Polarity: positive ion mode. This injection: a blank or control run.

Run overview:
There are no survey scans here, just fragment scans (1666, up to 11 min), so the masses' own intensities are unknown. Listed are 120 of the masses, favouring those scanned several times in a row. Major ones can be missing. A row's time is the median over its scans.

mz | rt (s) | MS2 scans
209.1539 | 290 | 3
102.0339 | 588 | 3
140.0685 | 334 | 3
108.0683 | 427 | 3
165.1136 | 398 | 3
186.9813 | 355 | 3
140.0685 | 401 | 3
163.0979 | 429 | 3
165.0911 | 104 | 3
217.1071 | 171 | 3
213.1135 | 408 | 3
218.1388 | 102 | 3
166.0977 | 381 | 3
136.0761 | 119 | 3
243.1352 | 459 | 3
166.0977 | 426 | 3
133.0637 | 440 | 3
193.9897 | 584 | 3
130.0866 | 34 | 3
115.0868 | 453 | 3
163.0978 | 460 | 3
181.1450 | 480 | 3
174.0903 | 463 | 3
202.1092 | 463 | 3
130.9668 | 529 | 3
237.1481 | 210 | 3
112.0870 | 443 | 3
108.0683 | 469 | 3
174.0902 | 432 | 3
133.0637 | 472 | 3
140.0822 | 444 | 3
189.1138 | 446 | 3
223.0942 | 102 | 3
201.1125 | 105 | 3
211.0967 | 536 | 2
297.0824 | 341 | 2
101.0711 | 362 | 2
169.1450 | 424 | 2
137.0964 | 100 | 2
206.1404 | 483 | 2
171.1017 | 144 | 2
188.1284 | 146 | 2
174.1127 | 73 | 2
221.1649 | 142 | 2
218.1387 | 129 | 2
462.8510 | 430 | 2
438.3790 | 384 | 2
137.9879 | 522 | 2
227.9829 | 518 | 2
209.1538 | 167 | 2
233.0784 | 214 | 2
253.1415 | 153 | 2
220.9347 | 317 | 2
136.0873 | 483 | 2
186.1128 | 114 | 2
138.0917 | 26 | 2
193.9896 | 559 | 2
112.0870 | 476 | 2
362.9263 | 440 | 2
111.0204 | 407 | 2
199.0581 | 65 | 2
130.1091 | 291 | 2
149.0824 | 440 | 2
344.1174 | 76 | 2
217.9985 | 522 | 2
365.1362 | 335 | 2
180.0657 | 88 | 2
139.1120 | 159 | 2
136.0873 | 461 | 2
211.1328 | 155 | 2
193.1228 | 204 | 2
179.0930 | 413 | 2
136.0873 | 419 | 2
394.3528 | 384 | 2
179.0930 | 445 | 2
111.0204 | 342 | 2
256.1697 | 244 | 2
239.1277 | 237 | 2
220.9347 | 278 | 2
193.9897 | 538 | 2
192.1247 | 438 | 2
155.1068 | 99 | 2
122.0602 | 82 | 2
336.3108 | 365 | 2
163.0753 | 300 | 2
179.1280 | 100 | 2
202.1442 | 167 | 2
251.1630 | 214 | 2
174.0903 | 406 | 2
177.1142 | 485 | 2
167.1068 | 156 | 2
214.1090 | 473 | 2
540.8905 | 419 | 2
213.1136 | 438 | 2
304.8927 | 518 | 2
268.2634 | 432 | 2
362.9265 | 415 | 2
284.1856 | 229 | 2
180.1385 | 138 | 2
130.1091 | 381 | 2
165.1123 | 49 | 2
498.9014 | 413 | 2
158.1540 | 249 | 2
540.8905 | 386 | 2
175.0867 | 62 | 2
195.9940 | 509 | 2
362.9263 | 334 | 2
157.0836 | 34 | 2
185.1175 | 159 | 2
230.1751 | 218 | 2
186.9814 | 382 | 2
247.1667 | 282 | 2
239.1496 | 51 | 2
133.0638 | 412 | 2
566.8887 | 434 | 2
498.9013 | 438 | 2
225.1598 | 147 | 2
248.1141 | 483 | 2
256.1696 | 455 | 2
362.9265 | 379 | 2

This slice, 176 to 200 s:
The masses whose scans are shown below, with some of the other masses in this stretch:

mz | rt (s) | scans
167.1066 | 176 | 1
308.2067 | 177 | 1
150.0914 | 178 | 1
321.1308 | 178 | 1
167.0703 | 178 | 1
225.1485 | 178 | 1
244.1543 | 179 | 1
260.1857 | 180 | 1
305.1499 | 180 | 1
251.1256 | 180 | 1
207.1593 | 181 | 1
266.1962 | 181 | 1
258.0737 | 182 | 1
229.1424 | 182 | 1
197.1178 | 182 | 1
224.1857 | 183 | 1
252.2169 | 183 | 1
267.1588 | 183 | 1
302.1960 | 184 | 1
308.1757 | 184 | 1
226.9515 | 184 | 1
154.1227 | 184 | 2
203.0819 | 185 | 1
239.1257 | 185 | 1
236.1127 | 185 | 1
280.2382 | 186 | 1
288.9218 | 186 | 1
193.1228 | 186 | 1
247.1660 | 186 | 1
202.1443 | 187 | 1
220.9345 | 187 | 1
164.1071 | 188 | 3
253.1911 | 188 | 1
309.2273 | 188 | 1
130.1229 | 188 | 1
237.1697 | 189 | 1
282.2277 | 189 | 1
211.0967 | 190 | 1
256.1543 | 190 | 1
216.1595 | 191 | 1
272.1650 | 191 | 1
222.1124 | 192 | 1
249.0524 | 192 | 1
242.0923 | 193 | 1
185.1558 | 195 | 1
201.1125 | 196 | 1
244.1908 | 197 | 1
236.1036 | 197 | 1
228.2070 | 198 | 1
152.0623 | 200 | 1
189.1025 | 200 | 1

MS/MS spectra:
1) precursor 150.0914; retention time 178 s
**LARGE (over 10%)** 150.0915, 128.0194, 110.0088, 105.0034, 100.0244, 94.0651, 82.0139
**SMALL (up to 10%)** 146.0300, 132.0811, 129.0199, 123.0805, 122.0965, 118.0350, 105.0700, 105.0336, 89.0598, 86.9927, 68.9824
Composition C9H12NO+; not identified further. Some main peaks are unassigned, so the spectrum may be mixed.

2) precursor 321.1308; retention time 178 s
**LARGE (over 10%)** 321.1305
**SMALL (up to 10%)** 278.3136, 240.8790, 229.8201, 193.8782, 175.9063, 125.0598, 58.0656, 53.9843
Composition C15H22NaO6+; not identified further. Another ion of the same compound would help confirm this.

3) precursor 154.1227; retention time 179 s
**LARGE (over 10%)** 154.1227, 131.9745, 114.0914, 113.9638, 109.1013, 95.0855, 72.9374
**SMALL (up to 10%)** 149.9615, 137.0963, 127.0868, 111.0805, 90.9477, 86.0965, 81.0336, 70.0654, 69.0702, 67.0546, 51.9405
Best ion formula, uncertain: C9H16NO+.

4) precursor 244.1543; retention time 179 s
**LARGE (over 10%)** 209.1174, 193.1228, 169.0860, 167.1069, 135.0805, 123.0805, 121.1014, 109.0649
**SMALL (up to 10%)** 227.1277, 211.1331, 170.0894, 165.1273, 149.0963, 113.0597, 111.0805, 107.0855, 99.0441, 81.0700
Composition C12H22NO4+; not identified further.
Peaks: m/z 227.1277 C12H19O4+ loss of NH3; m/z 209.1174 C12H17O3+ loss of H2O + NH3; m/z 169.0860 C9H13O3+ loss of C3H9NO; m/z 167.1069 C10H15O2+ loss of C2H7NO2; m/z 165.1273 C11H17O+ loss of CH5NO3; m/z 149.0963 C10H13O+; m/z 135.0805 C9H11O+; m/z 123.0805 C8H11O+; m/z 121.1014 C9H13+; m/z 113.0597 C6H9O2+; m/z 111.0805 C7H11O+; m/z 109.0649 C7H9O+; m/z 107.0855 C8H11+; m/z 99.0441 C5H7O2+; m/z 81.0700 C6H9+

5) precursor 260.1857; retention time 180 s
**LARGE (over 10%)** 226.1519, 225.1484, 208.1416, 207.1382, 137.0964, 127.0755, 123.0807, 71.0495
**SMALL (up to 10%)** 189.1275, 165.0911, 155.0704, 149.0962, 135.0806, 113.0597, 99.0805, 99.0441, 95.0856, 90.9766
Likely formula C13H22O4 ([M+NH4]+, ion C13H26NO4+).
Peaks: m/z 225.1484 C13H21O3+ loss of H2O + NH3; m/z 207.1382 C13H19O2+ loss of 2 H2O + NH3; m/z 189.1275 C13H17O+; m/z 165.0911 C10H13O2+; m/z 149.0962 C10H13O+; m/z 137.0964 C9H13O+; m/z 135.0806 C9H11O+; m/z 127.0755 C7H11O2+; m/z 123.0807 C8H11O+; m/z 113.0597 C6H9O2+; m/z 99.0805 C6H11O+; m/z 99.0441 C5H7O2+; m/z 95.0856 C7H11+; m/z 71.0495 C4H7O+

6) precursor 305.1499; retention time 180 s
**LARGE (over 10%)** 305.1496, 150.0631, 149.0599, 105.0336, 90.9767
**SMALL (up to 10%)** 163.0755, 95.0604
Best ion formula, uncertain: C16H21N2O4+.
Peaks: m/z 305.1496 precursor; m/z 149.0599 C9H9O2+; m/z 105.0336 C7H5O+; m/z 95.0604 C5H7N2+

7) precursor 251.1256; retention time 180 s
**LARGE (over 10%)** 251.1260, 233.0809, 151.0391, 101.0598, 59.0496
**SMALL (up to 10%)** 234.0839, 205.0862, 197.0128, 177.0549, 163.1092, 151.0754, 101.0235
Likely formula C12H20O4 ([M+Na]+, ion C12H20NaO4+). Another ion of the same compound would help confirm this.
Peaks: m/z 251.1260 precursor; m/z 163.1092 C9H16NaO+ loss of C3H4O3; m/z 151.0754 C9H11O2+; m/z 101.0598 C5H9O2+; m/z 59.0496 C3H7O+

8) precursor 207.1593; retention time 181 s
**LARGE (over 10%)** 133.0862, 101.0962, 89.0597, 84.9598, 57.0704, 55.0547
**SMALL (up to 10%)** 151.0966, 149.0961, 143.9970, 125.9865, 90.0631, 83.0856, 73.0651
Composition C10H23O4+; not identified further. Likely class: Organooxygen compounds.
Peaks: m/z 151.0966 C6H15O4+ loss of C4H8; m/z 133.0862 C6H13O3+ loss of C4H10O; m/z 101.0962 C6H13O+; m/z 89.0597 C4H9O2+; m/z 83.0856 C6H11+; m/z 73.0651 C4H9O+; m/z 57.0704 C4H9+; m/z 55.0547 C4H7+

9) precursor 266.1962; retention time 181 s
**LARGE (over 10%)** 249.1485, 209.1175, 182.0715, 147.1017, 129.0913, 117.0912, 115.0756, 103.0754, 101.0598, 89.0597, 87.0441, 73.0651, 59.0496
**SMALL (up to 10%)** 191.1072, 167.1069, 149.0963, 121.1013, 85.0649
Likely formula C12H24O5 ([M+NH4]+, ion C12H28NO5+).
Peaks: m/z 167.1069 C10H15O2+; m/z 149.0963 C10H13O+; m/z 147.1017 C7H15O3+; m/z 129.0913 C7H13O2+; m/z 121.1013 C9H13+; m/z 117.0912 C6H13O2+; m/z 115.0756 C6H11O2+; m/z 103.0754 C5H11O2+; m/z 101.0598 C5H9O2+; m/z 89.0597 C4H9O2+; m/z 87.0441 C4H7O2+; m/z 85.0649 C5H9O+; m/z 73.0651 C4H9O+; m/z 59.0496 C3H7O+

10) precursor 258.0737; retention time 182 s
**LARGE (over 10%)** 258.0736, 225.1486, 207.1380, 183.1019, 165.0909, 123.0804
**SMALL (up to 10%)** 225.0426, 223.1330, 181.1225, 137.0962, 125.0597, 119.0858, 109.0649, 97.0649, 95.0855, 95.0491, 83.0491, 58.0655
Best ion formula, uncertain: C12H13NNaO4+.
Peaks: m/z 258.0736 precursor; m/z 165.0909 C10H13O2+ loss of C2NNaO2; m/z 137.0962 C9H13O+; m/z 125.0597 C7H9O2+; m/z 123.0804 C8H11O+; m/z 119.0858 C9H11+; m/z 109.0649 C7H9O+; m/z 97.0649 C6H9O+; m/z 95.0855 C7H11+; m/z 95.0491 C6H7O+; m/z 83.0491 C5H7O+; m/z 58.0655 C3H8N+

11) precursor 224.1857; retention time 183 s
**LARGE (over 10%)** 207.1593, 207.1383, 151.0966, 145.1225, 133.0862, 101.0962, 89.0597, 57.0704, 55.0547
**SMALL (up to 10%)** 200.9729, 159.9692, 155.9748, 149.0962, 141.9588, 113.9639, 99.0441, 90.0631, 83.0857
C10H22O4, seen as [M+NH4]+; assigned to Triethylene glycol monobutyl ether, CCCCOCCOCCOCCO. Likely class: Organooxygen compounds.
Chance of each structure for C10H22O4 [M+NH4]+: Triethylene glycol monobutyl ether, CCCCOCCOCCOCCO: 0.96; something else: 0.04
Peaks: m/z 207.1593 C10H23O4+ loss of NH3; m/z 151.0966 C6H15O4+ (*OCCOCCOCCO); m/z 145.1225 C8H17O2+ (*CCOCCOCCCC); m/z 101.0962 C6H13O+ (*CCOCCCC); m/z 99.0441 C5H7O2+; m/z 89.0597 C4H9O2+ (*CCOCCO); m/z 83.0857 C6H11+; m/z 57.0704 C4H9+ (*CCCC); m/z 55.0547 C4H7+

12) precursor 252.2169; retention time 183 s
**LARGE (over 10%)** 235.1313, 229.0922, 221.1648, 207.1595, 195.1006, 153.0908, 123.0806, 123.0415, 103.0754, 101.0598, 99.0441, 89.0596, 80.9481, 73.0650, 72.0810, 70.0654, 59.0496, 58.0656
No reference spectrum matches. No formula scored well. Precursor loses C2H7N to 207.1595.

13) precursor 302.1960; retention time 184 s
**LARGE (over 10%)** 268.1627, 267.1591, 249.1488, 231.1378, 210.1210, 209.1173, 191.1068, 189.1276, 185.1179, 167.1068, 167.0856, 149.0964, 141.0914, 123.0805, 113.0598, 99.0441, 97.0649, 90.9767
Likely formula C15H24O5 ([M+NH4]+, ion C15H28NO5+).
Peaks: m/z 267.1591 C15H23O4+ loss of H2O + NH3; m/z 249.1488 C15H21O3+ loss of 2 H2O + NH3; m/z 231.1378 C15H19O2+; m/z 209.1173 C12H17O3+; m/z 191.1068 C12H15O2+; m/z 189.1276 C13H17O+; m/z 185.1179 C10H17O3+; m/z 167.1068 C10H15O2+; m/z 149.0964 C10H13O+; m/z 141.0914 C8H13O2+; m/z 123.0805 C8H11O+; m/z 113.0598 C6H9O2+; m/z 99.0441 C5H7O2+; m/z 97.0649 C6H9O+

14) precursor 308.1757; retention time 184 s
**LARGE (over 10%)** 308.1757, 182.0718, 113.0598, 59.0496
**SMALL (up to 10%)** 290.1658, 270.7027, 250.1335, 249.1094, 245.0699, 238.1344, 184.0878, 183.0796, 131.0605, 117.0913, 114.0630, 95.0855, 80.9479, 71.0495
Likely formula C19H21N3O ([M+H]+, ion C19H22N3O+).
Peaks: m/z 308.1757 precursor; m/z 290.1658 C19H20N3+ loss of H2O; m/z 250.1335 C16H16N3+ loss of C3H6O; m/z 238.1344 C15H16N3+ loss of C4H6O; m/z 184.0878 C11H10N3+; m/z 182.0718 C11H8N3+; m/z 131.0605 C8H7N2+; m/z 95.0855 C7H11+; m/z 71.0495 C4H7O+; m/z 59.0496 C3H7O+

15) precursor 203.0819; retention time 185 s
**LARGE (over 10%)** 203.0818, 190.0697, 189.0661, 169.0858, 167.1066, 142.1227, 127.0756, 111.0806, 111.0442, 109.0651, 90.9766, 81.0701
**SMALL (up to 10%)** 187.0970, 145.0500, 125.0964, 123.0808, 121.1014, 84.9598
Best ion formula, uncertain: C11H11N2O2+.
Peaks: m/z 203.0818 precursor; m/z 189.0661 C10H9N2O2+ loss of CH2; m/z 111.0442 C6H7O2+ loss of C5H4N2; m/z 109.0651 C7H9O+ loss of C4H2N2O

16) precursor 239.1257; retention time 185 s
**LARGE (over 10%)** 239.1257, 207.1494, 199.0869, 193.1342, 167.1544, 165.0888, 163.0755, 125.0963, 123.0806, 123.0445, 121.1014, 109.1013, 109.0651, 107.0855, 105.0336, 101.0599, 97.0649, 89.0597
Best ion formula, uncertain: C11H20NaO4+.
Chance of each structure for C11H20O4 [M+Na]+: Dimethyl azelate, COC(=O)CCCCCCCC(=O)OC: 0.23; 10-Methoxy-10-oxodecanoic acid, COC(=O)CCCCCCCCC(=O)O: 0.05; something else: 0.72
Peaks: m/z 239.1257 precursor; m/z 165.0888 C8H14NaO2+ loss of C3H6O2; m/z 125.0963 C8H13O+; m/z 123.0806 C8H11O+; m/z 123.0445 C7H7O2+; m/z 121.1014 C9H13+; m/z 109.1013 C8H13+; m/z 109.0651 C7H9O+; m/z 107.0855 C8H11+; m/z 105.0336 C7H5O+; m/z 101.0599 C5H9O2+; m/z 97.0649 C6H9O+; m/z 89.0597 C4H9O2+

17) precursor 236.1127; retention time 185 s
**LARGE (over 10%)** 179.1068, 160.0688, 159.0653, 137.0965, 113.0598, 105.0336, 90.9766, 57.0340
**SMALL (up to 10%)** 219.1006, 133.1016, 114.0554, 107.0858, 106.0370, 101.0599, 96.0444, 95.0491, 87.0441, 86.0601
Likely formula C9H14O6 ([M+NH4]+, ion C9H18NO6+).
Chance of each structure for C9H14O6 [M+NH4]+: triacetin, CC(=O)OCC(COC(C)=O)OC(C)=O: 0.13; 1,1-diacetyloxypropan-2-yl acetate, CC(=O)OC(C)C(OC(C)=O)OC(C)=O: 0.12; something else: 0.75
Peaks: m/z 159.0653 C7H11O4+ loss of C2H7NO2; m/z 113.0598 C6H9O2+; m/z 107.0858 C8H11+; m/z 105.0336 C7H5O+; m/z 101.0599 C5H9O2+; m/z 95.0491 C6H7O+; m/z 87.0441 C4H7O2+; m/z 57.0340 C3H5O+

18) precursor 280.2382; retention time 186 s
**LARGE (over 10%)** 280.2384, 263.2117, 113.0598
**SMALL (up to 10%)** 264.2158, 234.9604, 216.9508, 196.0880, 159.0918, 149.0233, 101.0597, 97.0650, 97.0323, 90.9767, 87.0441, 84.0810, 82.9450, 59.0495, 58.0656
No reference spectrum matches. No formula scored well. Precursor loses NH3 to 263.2117. Small ions: 84.0810 C5H10N+, 59.0495 C3H7O+, 58.0656 C3H8N+.

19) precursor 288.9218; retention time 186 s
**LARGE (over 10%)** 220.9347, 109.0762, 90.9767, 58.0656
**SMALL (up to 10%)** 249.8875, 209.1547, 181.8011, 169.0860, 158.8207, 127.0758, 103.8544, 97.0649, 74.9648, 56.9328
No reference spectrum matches. No formula scored well. Small ions: 58.0656 C3H8N+.

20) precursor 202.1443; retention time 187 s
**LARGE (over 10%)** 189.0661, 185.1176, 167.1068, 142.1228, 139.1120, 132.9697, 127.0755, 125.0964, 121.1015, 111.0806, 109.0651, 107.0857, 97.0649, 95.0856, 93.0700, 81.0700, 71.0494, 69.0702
Composition C10H20NO3+; not identified further.
Peaks: m/z 185.1176 C10H17O3+ loss of NH3; m/z 167.1068 C10H15O2+ loss of H2O + NH3; m/z 139.1120 C9H15O+ loss of CH5NO2; m/z 127.0755 C7H11O2+ loss of C3H9NO; m/z 125.0964 C8H13O+ loss of C2H7NO2; m/z 121.1015 C9H13+; m/z 111.0806 C7H11O+ loss of C3H9NO2; m/z 109.0651 C7H9O+; m/z 107.0857 C8H11+; m/z 97.0649 C6H9O+; m/z 95.0856 C7H11+; m/z 93.0700 C7H9+; m/z 81.0700 C6H9+; m/z 71.0494 C4H7O+; m/z 69.0702 C5H9+

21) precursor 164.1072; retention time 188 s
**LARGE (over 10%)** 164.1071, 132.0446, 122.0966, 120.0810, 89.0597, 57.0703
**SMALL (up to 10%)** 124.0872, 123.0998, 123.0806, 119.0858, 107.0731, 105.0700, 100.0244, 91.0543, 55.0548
Likely formula C10H13NO ([M+H]+, ion C10H14NO+).
Peaks: m/z 164.1071 precursor; m/z 123.0806 C8H11O+ loss of C2H3N; m/z 122.0966 C8H12N+ loss of C2H2O; m/z 120.0810 C8H10N+ loss of C2H4O; m/z 105.0700 C8H9+ loss of C2H5NO; m/z 91.0543 C7H7+ loss of C3H7NO; m/z 57.0703 C4H9+; m/z 55.0548 C4H7+

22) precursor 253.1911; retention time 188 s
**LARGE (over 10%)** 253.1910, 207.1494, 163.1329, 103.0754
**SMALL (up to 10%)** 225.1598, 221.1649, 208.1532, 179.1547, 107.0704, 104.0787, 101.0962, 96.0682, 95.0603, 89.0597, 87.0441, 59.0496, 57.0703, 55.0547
Best ion formula, uncertain: C14H25N2O2+. This scan alone may not settle the call.
Peaks: m/z 253.1910 precursor; m/z 225.1598 C12H21N2O2+ loss of C2H4; m/z 221.1649 C13H21N2O+ loss of CH4O; m/z 207.1494 C12H19N2O+ loss of C2H6O; m/z 179.1547 C11H19N2+ loss of C3H6O2; m/z 103.0754 C5H11O2+; m/z 101.0962 C6H13O+; m/z 87.0441 C4H7O2+; m/z 59.0496 C3H7O+; m/z 57.0703 C4H9+; m/z 55.0547 C4H7+

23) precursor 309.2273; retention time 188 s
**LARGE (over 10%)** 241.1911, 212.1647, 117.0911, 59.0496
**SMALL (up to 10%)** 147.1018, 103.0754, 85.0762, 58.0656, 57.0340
Likely formula C15H32O6 ([M+H]+, ion C15H33O6+).
Chance of each structure for C15H32O6 [M+H]+: PPG (5), CC(O)COC(C)COC(C)COC(C)COC(C)CO: 0.28; CC(O)COCC(C)OC(C)COCC(C)OC(C)CO: 0.08; CC(O)COC(C)COCC(C)OCC(C)OCC(C)O: 0.04; OCCCOCCCOCCCOCCCOCCCO: 0.03; something else: 0.57
Peaks: m/z 117.0911 C6H13O2+; m/z 103.0754 C5H11O2+; m/z 59.0496 C3H7O+; m/z 57.0340 C3H5O+

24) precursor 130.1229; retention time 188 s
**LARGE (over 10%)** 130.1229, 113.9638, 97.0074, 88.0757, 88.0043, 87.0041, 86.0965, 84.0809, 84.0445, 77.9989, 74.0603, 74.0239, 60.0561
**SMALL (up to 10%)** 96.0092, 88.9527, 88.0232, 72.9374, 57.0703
Best ion formula, uncertain: C7H16NO+. Some main peaks are unassigned, so the spectrum may be mixed.

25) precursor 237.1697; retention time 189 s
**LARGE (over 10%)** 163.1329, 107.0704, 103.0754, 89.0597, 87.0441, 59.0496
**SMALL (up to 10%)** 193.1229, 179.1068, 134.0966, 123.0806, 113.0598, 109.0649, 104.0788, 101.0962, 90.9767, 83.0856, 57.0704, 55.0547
Likely formula C11H24O5 ([M+H]+, ion C11H25O5+).
Peaks: m/z 163.1329 C8H19O3+ loss of C3H6O2; m/z 123.0806 C8H11O+; m/z 113.0598 C6H9O2+; m/z 109.0649 C7H9O+; m/z 107.0704 C4H11O3+; m/z 103.0754 C5H11O2+; m/z 101.0962 C6H13O+; m/z 89.0597 C4H9O2+; m/z 87.0441 C4H7O2+; m/z 83.0856 C6H11+; m/z 59.0496 C3H7O+; m/z 57.0704 C4H9+; m/z 55.0547 C4H7+

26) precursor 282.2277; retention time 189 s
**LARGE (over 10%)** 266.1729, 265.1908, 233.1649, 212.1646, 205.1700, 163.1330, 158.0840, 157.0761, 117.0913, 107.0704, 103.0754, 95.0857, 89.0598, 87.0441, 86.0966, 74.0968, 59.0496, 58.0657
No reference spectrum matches. No formula scored well. Small ions: 163.1330 C8H19O3+, 107.0704 C4H11O3+, 74.0968 C4H12N+, 59.0496 C3H7O+, 58.0657 C3H8N+.

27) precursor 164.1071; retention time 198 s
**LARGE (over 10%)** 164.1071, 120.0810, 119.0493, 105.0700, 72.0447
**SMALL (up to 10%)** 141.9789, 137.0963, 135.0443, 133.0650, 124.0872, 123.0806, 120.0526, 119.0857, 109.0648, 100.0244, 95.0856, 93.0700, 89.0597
Likely formula C10H13NO ([M+H]+, ion C10H14NO+).
Peaks: m/z 164.1071 precursor; m/z 137.0963 C9H13O+ loss of HCN; m/z 133.0650 C9H9O+ loss of CH5N; m/z 123.0806 C8H11O+ loss of C2H3N; m/z 120.0810 C8H10N+ loss of C2H4O; m/z 119.0857 C9H11+ loss of CH3NO; m/z 119.0493 C8H7O+ loss of C2H7N; m/z 109.0648 C7H9O+ loss of C3H5N; m/z 105.0700 C8H9+ loss of C2H5NO; m/z 95.0856 C7H11+ loss of C3H3NO; m/z 93.0700 C7H9+ loss of C3H5NO; m/z 72.0447 C3H6NO+ loss of C7H8

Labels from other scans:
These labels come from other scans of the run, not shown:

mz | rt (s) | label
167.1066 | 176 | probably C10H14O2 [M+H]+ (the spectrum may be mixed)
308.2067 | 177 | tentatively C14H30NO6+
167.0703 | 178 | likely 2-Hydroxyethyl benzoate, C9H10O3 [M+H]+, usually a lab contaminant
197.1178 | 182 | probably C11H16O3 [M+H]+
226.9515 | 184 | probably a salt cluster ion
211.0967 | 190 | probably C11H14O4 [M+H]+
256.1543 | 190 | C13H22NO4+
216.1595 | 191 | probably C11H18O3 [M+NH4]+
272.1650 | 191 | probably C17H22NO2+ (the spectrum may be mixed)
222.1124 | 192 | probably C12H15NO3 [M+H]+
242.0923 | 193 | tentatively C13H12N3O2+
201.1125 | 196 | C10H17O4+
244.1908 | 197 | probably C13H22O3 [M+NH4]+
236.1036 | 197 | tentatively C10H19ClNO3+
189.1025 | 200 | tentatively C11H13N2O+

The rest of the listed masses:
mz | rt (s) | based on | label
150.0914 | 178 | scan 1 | probably C9H12NO+ (the spectrum may be mixed)
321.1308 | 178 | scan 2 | probably C15H22NaO6+
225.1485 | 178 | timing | probably [M+H-H2O]+ of the molecule that gives 260.1857 (C13H22O4)
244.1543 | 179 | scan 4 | C12H22NO4+
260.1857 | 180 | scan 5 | probably C13H22O4 [M+NH4]+
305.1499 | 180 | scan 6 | tentatively C16H21N2O4+
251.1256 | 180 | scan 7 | probably C12H20O4 [M+Na]+
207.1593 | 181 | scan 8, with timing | probably [M+H]+ of the molecule that gives 224.1857 (Triethylene glycol monobutyl ether), usually a lab contaminant
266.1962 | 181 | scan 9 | probably C12H24O5 [M+NH4]+
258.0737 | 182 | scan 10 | tentatively C12H13NNaO4+
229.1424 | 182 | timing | probably [M+Na]+ of the molecule that gives 224.1857 (Triethylene glycol monobutyl ether), usually a lab contaminant
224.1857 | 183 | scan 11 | Triethylene glycol monobutyl ether, C10H22O4 [M+NH4]+, usually a lab contaminant
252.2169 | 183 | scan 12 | not assigned
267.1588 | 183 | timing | probably [M+H-H2O]+ of the molecule that gives 302.1960 (C15H24O5)
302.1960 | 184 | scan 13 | probably C15H24O5 [M+NH4]+
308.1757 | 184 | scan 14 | probably C19H21N3O [M+H]+
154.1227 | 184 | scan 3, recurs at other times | tentatively C9H16NO+ (perhaps background, or a peak's tail)
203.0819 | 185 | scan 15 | tentatively C11H11N2O2+
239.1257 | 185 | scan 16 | tentatively C11H20NaO4+
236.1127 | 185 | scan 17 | probably C9H14O6 [M+NH4]+
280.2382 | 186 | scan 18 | not assigned
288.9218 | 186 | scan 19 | not assigned
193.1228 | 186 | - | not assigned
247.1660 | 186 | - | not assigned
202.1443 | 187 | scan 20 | C10H20NO3+
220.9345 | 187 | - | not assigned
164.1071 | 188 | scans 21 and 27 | probably C10H13NO [M+H]+
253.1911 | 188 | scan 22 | tentatively C14H25N2O2+
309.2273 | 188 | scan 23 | probably C15H32O6 [M+H]+
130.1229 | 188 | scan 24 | tentatively C7H16NO+ (the spectrum may be mixed)
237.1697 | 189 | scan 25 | probably C11H24O5 [M+H]+
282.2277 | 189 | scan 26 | not assigned
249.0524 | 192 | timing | probably [M+K]+ of the molecule that gives 211.0967 (C11H14O4)
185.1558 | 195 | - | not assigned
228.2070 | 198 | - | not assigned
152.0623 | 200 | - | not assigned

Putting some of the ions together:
- At 180 s, 2 masses probably come from one molecule, C13H22O4: 260.1857 [M+NH4]+ and 225.1485 [M+H-H2O]+.
- At 183 s, 3 masses probably come from one molecule, Triethylene glycol monobutyl ether (C10H22O4), usually a lab contaminant: 224.1857 [M+NH4]+, 207.1593 [M+H]+ and 229.1424 [M+Na]+.
- At 184 s, 2 masses probably come from one molecule, C15H24O5: 302.1960 [M+NH4]+ and 267.1588 [M+H-H2O]+.
- At 190 s, 2 masses probably come from one molecule, C11H14O4: 211.0967 [M+H]+ and 249.0524 [M+K]+.